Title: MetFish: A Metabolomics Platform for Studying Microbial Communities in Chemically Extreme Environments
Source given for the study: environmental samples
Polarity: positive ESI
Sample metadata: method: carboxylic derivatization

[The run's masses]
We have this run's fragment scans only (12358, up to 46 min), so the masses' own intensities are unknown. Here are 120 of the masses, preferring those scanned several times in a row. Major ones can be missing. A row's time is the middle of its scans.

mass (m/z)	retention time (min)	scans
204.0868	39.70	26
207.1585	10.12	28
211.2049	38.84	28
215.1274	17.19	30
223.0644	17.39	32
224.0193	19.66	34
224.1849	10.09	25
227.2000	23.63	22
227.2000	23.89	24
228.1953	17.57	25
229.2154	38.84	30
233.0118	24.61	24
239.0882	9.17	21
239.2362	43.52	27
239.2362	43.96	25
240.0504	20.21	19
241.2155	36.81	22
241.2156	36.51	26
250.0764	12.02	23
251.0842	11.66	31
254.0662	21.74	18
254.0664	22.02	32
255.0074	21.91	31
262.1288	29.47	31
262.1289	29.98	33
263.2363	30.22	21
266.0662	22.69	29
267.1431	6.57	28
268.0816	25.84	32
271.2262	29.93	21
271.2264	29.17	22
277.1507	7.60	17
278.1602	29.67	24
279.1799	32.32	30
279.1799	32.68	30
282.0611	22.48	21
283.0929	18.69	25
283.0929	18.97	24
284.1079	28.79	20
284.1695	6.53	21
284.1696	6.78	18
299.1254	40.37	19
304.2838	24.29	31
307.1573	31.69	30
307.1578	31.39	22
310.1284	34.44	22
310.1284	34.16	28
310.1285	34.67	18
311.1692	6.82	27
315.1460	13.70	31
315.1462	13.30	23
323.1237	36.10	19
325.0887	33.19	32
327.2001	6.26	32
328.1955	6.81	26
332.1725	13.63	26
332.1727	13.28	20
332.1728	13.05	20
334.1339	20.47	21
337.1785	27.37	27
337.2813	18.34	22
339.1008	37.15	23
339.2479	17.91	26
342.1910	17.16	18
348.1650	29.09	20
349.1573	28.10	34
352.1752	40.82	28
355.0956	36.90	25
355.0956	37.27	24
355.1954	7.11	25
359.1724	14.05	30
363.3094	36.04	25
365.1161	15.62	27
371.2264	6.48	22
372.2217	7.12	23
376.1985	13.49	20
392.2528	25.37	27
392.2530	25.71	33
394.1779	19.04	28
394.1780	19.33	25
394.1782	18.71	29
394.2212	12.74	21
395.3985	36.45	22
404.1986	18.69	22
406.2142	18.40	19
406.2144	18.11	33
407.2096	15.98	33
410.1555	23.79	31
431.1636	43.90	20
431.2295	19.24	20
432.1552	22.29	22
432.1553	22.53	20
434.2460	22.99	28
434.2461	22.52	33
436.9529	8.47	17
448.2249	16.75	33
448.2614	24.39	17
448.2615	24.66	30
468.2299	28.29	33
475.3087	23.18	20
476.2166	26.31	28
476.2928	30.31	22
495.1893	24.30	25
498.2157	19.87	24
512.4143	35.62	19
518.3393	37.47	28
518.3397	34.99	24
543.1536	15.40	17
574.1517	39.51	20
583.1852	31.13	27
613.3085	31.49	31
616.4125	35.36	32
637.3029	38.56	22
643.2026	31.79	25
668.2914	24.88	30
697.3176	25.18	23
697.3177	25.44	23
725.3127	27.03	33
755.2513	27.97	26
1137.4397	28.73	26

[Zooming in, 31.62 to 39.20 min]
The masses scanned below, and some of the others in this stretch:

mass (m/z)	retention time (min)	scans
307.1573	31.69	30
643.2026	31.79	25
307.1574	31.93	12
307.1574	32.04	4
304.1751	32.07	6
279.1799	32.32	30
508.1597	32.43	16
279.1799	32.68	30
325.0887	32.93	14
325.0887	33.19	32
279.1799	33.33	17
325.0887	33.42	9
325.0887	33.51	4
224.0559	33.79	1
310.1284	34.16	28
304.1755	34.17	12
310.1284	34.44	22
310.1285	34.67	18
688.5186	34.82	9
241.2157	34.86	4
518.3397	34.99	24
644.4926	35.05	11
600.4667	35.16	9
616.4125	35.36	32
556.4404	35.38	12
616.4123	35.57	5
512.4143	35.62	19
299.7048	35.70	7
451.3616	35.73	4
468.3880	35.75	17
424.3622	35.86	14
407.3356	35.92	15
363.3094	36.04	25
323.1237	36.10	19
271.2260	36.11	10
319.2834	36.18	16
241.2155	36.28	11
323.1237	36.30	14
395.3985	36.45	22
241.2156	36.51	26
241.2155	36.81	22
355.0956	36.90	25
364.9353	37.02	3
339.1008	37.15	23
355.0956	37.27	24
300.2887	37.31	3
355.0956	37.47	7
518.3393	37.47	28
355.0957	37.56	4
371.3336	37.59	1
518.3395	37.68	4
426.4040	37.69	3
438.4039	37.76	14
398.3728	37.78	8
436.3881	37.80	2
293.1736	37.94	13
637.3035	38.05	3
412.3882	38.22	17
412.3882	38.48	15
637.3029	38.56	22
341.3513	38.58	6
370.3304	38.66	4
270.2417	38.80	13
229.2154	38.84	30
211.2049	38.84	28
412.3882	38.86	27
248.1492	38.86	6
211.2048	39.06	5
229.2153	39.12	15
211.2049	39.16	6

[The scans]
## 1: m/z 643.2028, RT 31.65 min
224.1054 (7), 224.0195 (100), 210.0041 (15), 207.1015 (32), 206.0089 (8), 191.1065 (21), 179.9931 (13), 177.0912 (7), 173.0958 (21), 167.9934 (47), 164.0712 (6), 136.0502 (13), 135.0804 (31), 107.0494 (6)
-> Likely formula C34H34N4O5S2 ([M+H]+, ion C34H35N4O5S2+).
Assigned peaks:
224.0195 = C10H10NOS2+
210.0041 = C9H8NOS2+
207.1015 = C12H15O3+
191.1065 = C12H15O2+
177.0912 = C11H13O2+
173.0958 = C12H13O+
164.0712 = C9H10NO2+
136.0502 = C6H6N3O+
135.0804 = C9H11O+
107.0494 = C7H7O+

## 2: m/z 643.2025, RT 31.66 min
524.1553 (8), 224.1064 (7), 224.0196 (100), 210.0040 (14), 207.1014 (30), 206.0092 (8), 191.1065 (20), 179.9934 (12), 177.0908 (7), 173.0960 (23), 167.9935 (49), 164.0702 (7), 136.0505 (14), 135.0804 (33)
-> Likely formula C34H34N4O5S2 ([M+H]+, ion C34H35N4O5S2+).
Assigned peaks:
524.1553 = C31H26NO5S+
224.1064 = C7H18N3O3S+
224.0196 = C10H10NOS2+
210.0040 = C9H8NOS2+
207.1014 = C12H15O3+
191.1065 = C12H15O2+
177.0908 = C11H13O2+
173.0960 = C12H13O+
164.0702 = C9H10NO2+
136.0505 = C6H6N3O+
135.0804 = C9H11O+

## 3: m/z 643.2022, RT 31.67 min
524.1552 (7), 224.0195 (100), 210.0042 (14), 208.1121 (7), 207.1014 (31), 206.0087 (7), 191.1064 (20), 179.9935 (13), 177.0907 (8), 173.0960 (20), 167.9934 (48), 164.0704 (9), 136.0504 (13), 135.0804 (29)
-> Likely formula C34H34N4O5S2 ([M+H]+, ion C34H35N4O5S2+).
Assigned peaks:
524.1552 = C31H26NO5S+
224.0195 = C10H10NOS2+
210.0042 = C9H8NOS2+
207.1014 = C12H15O3+
191.1064 = C12H15O2+
177.0907 = C11H13O2+
173.0960 = C12H13O+
164.0704 = C9H10NO2+
136.0504 = C6H6N3O+
135.0804 = C9H11O+

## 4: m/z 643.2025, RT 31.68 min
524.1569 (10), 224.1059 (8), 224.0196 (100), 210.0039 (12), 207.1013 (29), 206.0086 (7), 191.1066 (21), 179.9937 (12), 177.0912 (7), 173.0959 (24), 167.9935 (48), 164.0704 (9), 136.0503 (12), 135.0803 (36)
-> Likely formula C34H34N4O5S2 ([M+H]+, ion C34H35N4O5S2+).
Assigned peaks:
524.1569 = C28H30NO5S2+
224.0196 = C10H10NOS2+
210.0039 = C9H8NOS2+
207.1013 = C12H15O3+
191.1066 = C12H15O2+
177.0912 = C11H13O2+
173.0959 = C12H13O+
164.0704 = C9H10NO2+
136.0503 = C6H6N3O+
135.0803 = C9H11O+

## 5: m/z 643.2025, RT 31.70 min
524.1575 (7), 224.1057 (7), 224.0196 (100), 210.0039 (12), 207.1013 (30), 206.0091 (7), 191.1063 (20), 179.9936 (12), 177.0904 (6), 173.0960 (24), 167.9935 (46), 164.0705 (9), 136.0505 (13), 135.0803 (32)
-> Likely formula C34H34N4O5S2 ([M+H]+, ion C34H35N4O5S2+).
Assigned peaks:
524.1575 = C28H30NO5S2+
224.0196 = C10H10NOS2+
210.0039 = C9H8NOS2+
207.1013 = C12H15O3+
191.1063 = C12H15O2+
173.0960 = C12H13O+
164.0705 = C9H10NO2+
136.0505 = C6H6N3O+
135.0803 = C9H11O+

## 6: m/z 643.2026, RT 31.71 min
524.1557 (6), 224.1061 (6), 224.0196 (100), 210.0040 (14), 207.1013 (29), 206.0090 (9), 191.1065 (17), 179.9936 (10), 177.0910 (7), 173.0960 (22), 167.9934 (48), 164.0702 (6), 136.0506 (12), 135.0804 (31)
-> Likely formula C34H34N4O5S2 ([M+H]+, ion C34H35N4O5S2+).
Assigned peaks:
224.0196 = C10H10NOS2+
210.0040 = C9H8NOS2+
207.1013 = C12H15O3+
191.1065 = C12H15O2+
177.0910 = C11H13O2+
173.0960 = C12H13O+
164.0702 = C9H10NO2+
136.0506 = C6H6N3O+
135.0804 = C9H11O+

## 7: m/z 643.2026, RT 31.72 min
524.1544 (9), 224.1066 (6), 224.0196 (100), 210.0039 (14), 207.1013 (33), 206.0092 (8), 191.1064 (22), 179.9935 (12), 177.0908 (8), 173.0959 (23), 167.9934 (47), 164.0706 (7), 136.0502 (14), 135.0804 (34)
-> Likely formula C34H34N4O5S2 ([M+H]+, ion C34H35N4O5S2+).
Assigned peaks:
524.1544 = C31H26NO5S+
224.0196 = C10H10NOS2+
210.0039 = C9H8NOS2+
207.1013 = C12H15O3+
191.1064 = C12H15O2+
177.0908 = C11H13O2+
173.0959 = C12H13O+
164.0706 = C9H10NO2+
136.0502 = C6H6N3O+
135.0804 = C9H11O+

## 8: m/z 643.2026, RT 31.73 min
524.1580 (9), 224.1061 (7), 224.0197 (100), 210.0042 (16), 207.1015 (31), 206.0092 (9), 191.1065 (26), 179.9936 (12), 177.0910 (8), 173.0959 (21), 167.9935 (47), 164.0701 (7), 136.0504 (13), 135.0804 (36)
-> Likely formula C34H34N4O5S2 ([M+H]+, ion C34H35N4O5S2+).
Assigned peaks:
524.1580 = C28H30NO5S2+
224.0197 = C10H10NOS2+
210.0042 = C9H8NOS2+
207.1015 = C12H15O3+
191.1065 = C12H15O2+
177.0910 = C11H13O2+
173.0959 = C12H13O+
136.0504 = C6H6N3O+
135.0804 = C9H11O+

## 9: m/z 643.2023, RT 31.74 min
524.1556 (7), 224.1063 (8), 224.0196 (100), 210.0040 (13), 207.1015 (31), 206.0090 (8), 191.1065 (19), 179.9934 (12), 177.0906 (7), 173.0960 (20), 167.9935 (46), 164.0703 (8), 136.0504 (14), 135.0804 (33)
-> Likely formula C34H34N4O5S2 ([M+H]+, ion C34H35N4O5S2+). Likely class: Benzothiazoles.
Assigned peaks:
224.1063 = C7H18N3O3S+
224.0196 = C10H10NOS2+
210.0040 = C9H8NOS2+
207.1015 = C12H15O3+
191.1065 = C12H15O2+
177.0906 = C11H13O2+
173.0960 = C12H13O+
164.0703 = C9H10NO2+
136.0504 = C6H6N3O+
135.0804 = C9H11O+

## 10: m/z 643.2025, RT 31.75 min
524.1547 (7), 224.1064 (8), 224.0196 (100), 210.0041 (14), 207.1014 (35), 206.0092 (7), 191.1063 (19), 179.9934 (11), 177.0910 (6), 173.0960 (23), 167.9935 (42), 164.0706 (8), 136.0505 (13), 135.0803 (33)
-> Likely formula C34H34N4O5S2 ([M+H]+, ion C34H35N4O5S2+).
Assigned peaks:
524.1547 = C31H26NO5S+
224.1064 = C7H18N3O3S+
224.0196 = C10H10NOS2+
210.0041 = C9H8NOS2+
207.1014 = C12H15O3+
191.1063 = C12H15O2+
177.0910 = C11H13O2+
173.0960 = C12H13O+
164.0706 = C9H10NO2+
136.0505 = C6H6N3O+
135.0803 = C9H11O+

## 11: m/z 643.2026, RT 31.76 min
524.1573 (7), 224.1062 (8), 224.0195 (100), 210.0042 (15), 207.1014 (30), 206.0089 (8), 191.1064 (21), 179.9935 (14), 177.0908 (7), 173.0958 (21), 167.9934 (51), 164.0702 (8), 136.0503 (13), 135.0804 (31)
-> Likely formula C34H34N4O5S2 ([M+H]+, ion C34H35N4O5S2+).
Assigned peaks:
524.1573 = C28H30NO5S2+
224.0195 = C10H10NOS2+
210.0042 = C9H8NOS2+
207.1014 = C12H15O3+
191.1064 = C12H15O2+
177.0908 = C11H13O2+
173.0958 = C12H13O+
164.0702 = C9H10NO2+
136.0503 = C6H6N3O+
135.0804 = C9H11O+

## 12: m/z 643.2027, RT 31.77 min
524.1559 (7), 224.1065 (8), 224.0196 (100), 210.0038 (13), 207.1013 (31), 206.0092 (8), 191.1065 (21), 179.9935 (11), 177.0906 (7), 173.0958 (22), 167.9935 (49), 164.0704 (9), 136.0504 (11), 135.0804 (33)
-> Likely formula C34H34N4O5S2 ([M+H]+, ion C34H35N4O5S2+).
Assigned peaks:
224.1065 = C7H18N3O3S+
224.0196 = C10H10NOS2+
207.1013 = C12H15O3+
191.1065 = C12H15O2+
177.0906 = C11H13O2+
173.0958 = C12H13O+
164.0704 = C9H10NO2+
136.0504 = C6H6N3O+
135.0804 = C9H11O+

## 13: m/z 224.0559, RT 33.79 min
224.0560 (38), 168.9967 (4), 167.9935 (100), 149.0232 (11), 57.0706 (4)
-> Likely formula C11H13NS2 ([M+H]+, ion C11H14NS2+). Likely class: Benzothiazoles.
Assigned peaks:
224.0560 = C11H14NS2+ (precursor)
167.9935 = C7H6NS2+ (loss of C4H8)
Possible structures for C11H13NS2 [M+H]+ (probability):
0.15 Butylcaptax, CCCCSc1nc2ccccc2s1
0.07 2-tert-butylsulfanyl-1,3-benzothiazole, CC(C)(C)Sc1nc2ccccc2s1
0.06 2-(2-methylpropylsulfanyl)-1,3-benzothiazole, CC(C)CSc1nc2ccccc2s1
0.72 other

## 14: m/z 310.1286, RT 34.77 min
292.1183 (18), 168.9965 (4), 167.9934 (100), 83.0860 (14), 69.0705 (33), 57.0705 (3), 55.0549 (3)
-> Likely formula C16H23NOS2 ([M+H]+, ion C16H24NOS2+).
Assigned peaks:
167.9934 = C7H6NS2+
83.0860 = C6H11+
69.0705 = C5H9+

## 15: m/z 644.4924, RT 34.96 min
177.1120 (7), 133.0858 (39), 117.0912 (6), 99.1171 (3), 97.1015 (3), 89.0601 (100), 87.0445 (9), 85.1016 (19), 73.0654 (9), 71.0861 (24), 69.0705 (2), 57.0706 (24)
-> [M+NH4]+ of C32H66O11; a weak lead is CCCCCCCCCCCCOCCOCCOCCOCCOCCOCCOCCOCCOCCOCCO or something close to it.
Assigned peaks:
177.1120 = C8H17O4+
133.0858 = C6H13O3+
117.0912 = C6H13O2+
89.0601 = C4H9O2+
87.0445 = C4H7O2+
85.1016 = C6H13+
73.0654 = C4H9O+
71.0861 = C5H11+
57.0706 = C4H9+
Possible structures for C32H66O11 [M+NH4]+ (probability):
0.33 CCCCCCCCCCCCOCCOCCOCCOCCOCCOCCOCCOCCOCCOCCO
0.67 other

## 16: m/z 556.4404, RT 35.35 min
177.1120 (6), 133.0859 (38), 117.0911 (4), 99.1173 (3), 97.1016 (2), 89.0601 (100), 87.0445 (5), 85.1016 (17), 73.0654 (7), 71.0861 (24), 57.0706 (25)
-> [M+NH4]+ of C28H58O9; a weak lead is Octaethylene glycol monododecyl ether, CCCCCCCCCCCCOCCOCCOCCOCCOCCOCCOCCOCCO or something close to it.
Assigned peaks:
177.1120 = C8H17O4+
133.0859 = C6H13O3+
117.0911 = C6H13O2+
89.0601 = C4H9O2+
87.0445 = C4H7O2+
85.1016 = C6H13+
73.0654 = C4H9O+
71.0861 = C5H11+
57.0706 = C4H9+
Possible structures for C28H58O9 [M+NH4]+ (probability):
0.44 Octaethylene glycol monododecyl ether, CCCCCCCCCCCCOCCOCCOCCOCCOCCOCCOCCOCCO
0.56 other

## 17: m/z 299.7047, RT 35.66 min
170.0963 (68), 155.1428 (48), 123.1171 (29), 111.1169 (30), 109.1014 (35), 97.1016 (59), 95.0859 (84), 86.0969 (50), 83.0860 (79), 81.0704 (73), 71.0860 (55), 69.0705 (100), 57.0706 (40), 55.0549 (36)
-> By mass alone: 97.1016 C7H13+, 95.0859 C7H11+, 86.0969 C5H12N+, 83.0860 C6H11+, 81.0704 C6H9+, 71.0860 C5H11+, 69.0705 C5H9+. No confident formula. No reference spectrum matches.

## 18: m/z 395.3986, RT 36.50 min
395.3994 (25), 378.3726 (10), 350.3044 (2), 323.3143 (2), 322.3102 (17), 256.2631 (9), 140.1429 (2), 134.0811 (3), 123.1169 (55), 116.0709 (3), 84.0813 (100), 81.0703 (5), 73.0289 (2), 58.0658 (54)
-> [M+H]+ of C25H50N2O; a weak lead is N-(2,2,6,6-tetramethylpiperidin-4-yl)hexadecanamide, CCCCCCCCCCCCCCCC(=O)NC1CC(C)(C)NC(C)(C)C1 or something close to it.
Assigned peaks:
395.3994 = C25H51N2O+ (precursor)
123.1169 = C9H15+
84.0813 = C5H10N+
81.0703 = C6H9+
58.0658 = C3H8N+
Possible structures for C25H50N2O [M+H]+ (probability):
0.41 N-(2,2,6,6-tetramethylpiperidin-4-yl)hexadecanamide, CCCCCCCCCCCCCCCC(=O)NC1CC(C)(C)NC(C)(C)C1
0.59 other

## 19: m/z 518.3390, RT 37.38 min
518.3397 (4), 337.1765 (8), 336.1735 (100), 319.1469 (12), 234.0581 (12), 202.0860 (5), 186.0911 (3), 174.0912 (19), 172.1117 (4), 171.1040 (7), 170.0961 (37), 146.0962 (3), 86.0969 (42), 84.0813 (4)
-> Likely formula C29H47N3O3S ([M+H]+, ion C29H48N3O3S+).

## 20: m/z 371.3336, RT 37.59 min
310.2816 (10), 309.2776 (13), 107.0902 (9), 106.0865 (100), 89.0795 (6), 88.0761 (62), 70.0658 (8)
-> Likely the lipid FA 18:1 amide of diethanolamine (C22H43NO3, [M+H]+). What was isolated is the M+1 isotope of that ion.

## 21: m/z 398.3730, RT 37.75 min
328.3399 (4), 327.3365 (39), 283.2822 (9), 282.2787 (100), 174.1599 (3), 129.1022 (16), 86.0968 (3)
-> Tentative composition C23H48N3O2+.

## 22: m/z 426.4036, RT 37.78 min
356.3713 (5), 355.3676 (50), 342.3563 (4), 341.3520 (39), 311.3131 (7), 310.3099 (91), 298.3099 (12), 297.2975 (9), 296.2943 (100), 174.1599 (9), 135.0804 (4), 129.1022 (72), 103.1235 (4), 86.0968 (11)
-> By mass alone: 129.1022 C6H13N2O+, 86.0968 C5H12N+. No confident formula. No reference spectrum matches.

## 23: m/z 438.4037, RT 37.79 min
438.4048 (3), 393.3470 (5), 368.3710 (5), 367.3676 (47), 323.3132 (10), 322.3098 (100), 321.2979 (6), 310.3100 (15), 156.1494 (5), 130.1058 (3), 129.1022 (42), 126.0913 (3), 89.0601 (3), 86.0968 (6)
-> By mass alone: 129.1022 C6H13N2O+, 86.0968 C5H12N+. No confident formula. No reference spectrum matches.

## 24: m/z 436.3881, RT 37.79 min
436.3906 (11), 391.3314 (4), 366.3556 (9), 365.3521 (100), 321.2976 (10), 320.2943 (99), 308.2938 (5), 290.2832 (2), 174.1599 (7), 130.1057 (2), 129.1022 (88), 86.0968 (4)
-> Tentative composition C26H50N3O2+.

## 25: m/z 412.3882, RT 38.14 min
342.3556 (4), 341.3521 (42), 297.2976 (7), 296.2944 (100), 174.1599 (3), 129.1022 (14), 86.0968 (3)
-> Tentative composition C24H50N3O2+.

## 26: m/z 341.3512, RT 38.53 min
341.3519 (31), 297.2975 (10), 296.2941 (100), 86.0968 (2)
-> Ion formula C21H45N2O+; adduct and structure open.

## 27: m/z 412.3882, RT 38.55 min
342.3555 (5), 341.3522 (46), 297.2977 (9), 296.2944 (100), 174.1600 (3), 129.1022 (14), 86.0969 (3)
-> Tentative composition C24H50N3O2+.

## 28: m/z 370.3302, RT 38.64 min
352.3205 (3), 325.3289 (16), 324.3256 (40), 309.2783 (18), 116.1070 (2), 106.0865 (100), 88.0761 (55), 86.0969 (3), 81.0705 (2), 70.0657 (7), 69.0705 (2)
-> Likely the lipid FA 18:1 amide of diethanolamine (C22H43NO3, [M+H]+).
Assigned peaks:
106.0865 = C4H12NO2+
88.0761 = C4H10NO+
70.0657 = C4H8N+

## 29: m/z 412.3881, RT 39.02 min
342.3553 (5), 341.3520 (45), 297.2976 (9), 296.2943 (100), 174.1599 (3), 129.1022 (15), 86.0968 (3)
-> Tentative composition C24H50N3O2+.

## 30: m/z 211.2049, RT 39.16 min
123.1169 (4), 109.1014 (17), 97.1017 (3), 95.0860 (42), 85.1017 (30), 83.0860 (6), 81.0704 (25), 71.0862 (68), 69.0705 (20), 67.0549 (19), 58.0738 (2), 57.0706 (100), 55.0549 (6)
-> [M+H-H2O]+ of C14H28O2; a weak lead is Myristic acid, CCCCCCCCCCCCCC(=O)O or something close to it.
Assigned peaks:
109.1014 = C8H13+
95.0860 = C7H11+
85.1017 = C6H13+
83.0860 = C6H11+
81.0704 = C6H9+
71.0862 = C5H11+
69.0705 = C5H9+
67.0549 = C5H7+
57.0706 = C4H9+
55.0549 = C4H7+
Possible structures for C14H28O2 [M+H-H2O]+ (probability):
0.35 Myristic acid, CCCCCCCCCCCCCC(=O)O
0.08 2-hydroxytetradecan-5-one, CCCCCCCCCC(=O)CCC(C)O
0.05 1-hydroxytetradecan-4-one, CCCCCCCCCCC(=O)CCCO
0.52 other

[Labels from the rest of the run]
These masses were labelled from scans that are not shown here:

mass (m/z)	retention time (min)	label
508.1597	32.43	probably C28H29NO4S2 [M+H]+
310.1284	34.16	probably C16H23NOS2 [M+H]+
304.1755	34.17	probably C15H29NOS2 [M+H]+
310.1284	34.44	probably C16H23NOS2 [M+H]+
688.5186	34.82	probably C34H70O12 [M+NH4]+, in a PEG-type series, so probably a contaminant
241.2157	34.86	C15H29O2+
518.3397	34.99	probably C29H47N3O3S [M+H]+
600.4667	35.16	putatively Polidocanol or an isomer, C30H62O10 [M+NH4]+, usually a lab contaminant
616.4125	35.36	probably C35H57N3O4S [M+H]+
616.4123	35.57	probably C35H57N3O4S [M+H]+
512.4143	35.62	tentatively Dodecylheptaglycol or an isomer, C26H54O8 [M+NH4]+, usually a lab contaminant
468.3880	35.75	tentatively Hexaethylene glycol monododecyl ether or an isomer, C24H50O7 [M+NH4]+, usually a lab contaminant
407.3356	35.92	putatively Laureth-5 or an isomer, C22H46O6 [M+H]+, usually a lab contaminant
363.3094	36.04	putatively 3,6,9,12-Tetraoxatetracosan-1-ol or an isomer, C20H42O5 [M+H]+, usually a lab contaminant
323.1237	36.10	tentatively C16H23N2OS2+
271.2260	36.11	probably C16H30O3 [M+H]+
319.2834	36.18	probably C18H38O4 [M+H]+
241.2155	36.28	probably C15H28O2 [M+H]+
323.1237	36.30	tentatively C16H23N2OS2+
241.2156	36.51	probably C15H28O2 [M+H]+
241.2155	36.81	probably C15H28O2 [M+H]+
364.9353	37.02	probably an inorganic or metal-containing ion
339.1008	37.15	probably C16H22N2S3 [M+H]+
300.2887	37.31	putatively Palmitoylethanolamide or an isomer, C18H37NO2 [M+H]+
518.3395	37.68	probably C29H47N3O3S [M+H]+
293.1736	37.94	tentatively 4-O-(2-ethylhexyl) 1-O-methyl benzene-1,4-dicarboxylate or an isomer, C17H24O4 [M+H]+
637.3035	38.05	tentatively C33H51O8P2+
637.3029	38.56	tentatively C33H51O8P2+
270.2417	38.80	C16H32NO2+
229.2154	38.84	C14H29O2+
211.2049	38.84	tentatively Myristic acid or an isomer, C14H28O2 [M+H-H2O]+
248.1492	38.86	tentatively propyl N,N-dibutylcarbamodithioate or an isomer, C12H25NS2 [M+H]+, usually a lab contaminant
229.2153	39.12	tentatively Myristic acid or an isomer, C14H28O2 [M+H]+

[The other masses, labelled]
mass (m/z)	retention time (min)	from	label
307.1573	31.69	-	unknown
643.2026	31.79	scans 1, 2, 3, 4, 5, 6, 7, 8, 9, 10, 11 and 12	probably C34H34N4O5S2 [M+H]+
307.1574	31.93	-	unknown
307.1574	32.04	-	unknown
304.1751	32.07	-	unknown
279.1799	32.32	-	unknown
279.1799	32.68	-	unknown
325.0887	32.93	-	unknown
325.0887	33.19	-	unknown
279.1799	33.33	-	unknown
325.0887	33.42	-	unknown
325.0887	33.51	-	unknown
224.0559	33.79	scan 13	probably C11H13NS2 [M+H]+
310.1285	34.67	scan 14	probably C16H23NOS2 [M+H]+
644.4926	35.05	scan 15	tentatively CCCCCCCCCCCCOCCOCCOCCOCCOCCOCCOCCOCCOCCOCCO or an isomer, C32H66O11 [M+NH4]+, usually a lab contaminant
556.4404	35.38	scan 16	tentatively Octaethylene glycol monododecyl ether or an isomer, C28H58O9 [M+NH4]+, usually a lab contaminant
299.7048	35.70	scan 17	unknown
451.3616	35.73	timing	probably [M+H]+ of the molecule that gives 468.3880 (tentatively Hexaethylene glycol monododecyl ether or an isomer), usually a lab contaminant
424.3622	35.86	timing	probably [M+NH4]+ of the molecule that gives 407.3356 (putatively Laureth-5 or an isomer), usually a lab contaminant
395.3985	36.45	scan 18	tentatively N-(2,2,6,6-tetramethylpiperidin-4-yl)hexadecanamide or an isomer, C25H50N2O [M+H]+, usually a lab contaminant
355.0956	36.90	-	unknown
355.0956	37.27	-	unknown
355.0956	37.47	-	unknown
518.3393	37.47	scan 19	probably C29H47N3O3S [M+H]+
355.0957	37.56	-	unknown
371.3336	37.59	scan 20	perhaps an isotope peak of C22H44NO3+
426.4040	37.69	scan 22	unknown
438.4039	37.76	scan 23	unknown
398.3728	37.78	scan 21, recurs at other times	tentatively C23H48N3O2+ (perhaps background, or a peak's tail)
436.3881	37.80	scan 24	tentatively C26H50N3O2+
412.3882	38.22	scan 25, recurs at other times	tentatively C24H50N3O2+ (perhaps background, or a peak's tail)
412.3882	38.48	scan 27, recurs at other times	tentatively C24H50N3O2+ (perhaps background, or a peak's tail)
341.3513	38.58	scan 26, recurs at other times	probably C21H45N2O+ (perhaps background, or a peak's tail)
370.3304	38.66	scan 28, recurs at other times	likely FA 18:1 amide of diethanolamine, C22H43NO3 [M+H]+, usually a lab contaminant (perhaps background, or a peak's tail)
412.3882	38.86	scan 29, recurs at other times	tentatively C24H50N3O2+ (perhaps background, or a peak's tail)
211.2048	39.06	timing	probably [M+H-H2O]+ of the molecule that gives 229.2153 (tentatively Myristic acid or an isomer)
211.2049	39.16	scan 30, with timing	probably [M+H-H2O]+ of the molecule that gives 229.2153 (tentatively Myristic acid or an isomer)

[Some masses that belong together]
- At 35.75 min, 2 masses probably come from one molecule, tentatively Hexaethylene glycol monododecyl ether or an isomer (C24H50O7), usually a lab contaminant: 468.3880 [M+NH4]+ and 451.3616 [M+H]+.
- At 35.92 min, 2 masses probably come from one molecule, putatively Laureth-5 or an isomer (C22H46O6), usually a lab contaminant: 407.3356 [M+H]+ and 424.3622 [M+NH4]+.
- At 39.12 min, 3 masses probably come from one molecule, tentatively Myristic acid or an isomer (C14H28O2): 229.2153 [M+H]+, 211.2048 [M+H-H2O]+ and 211.2049 [M+H-H2O]+.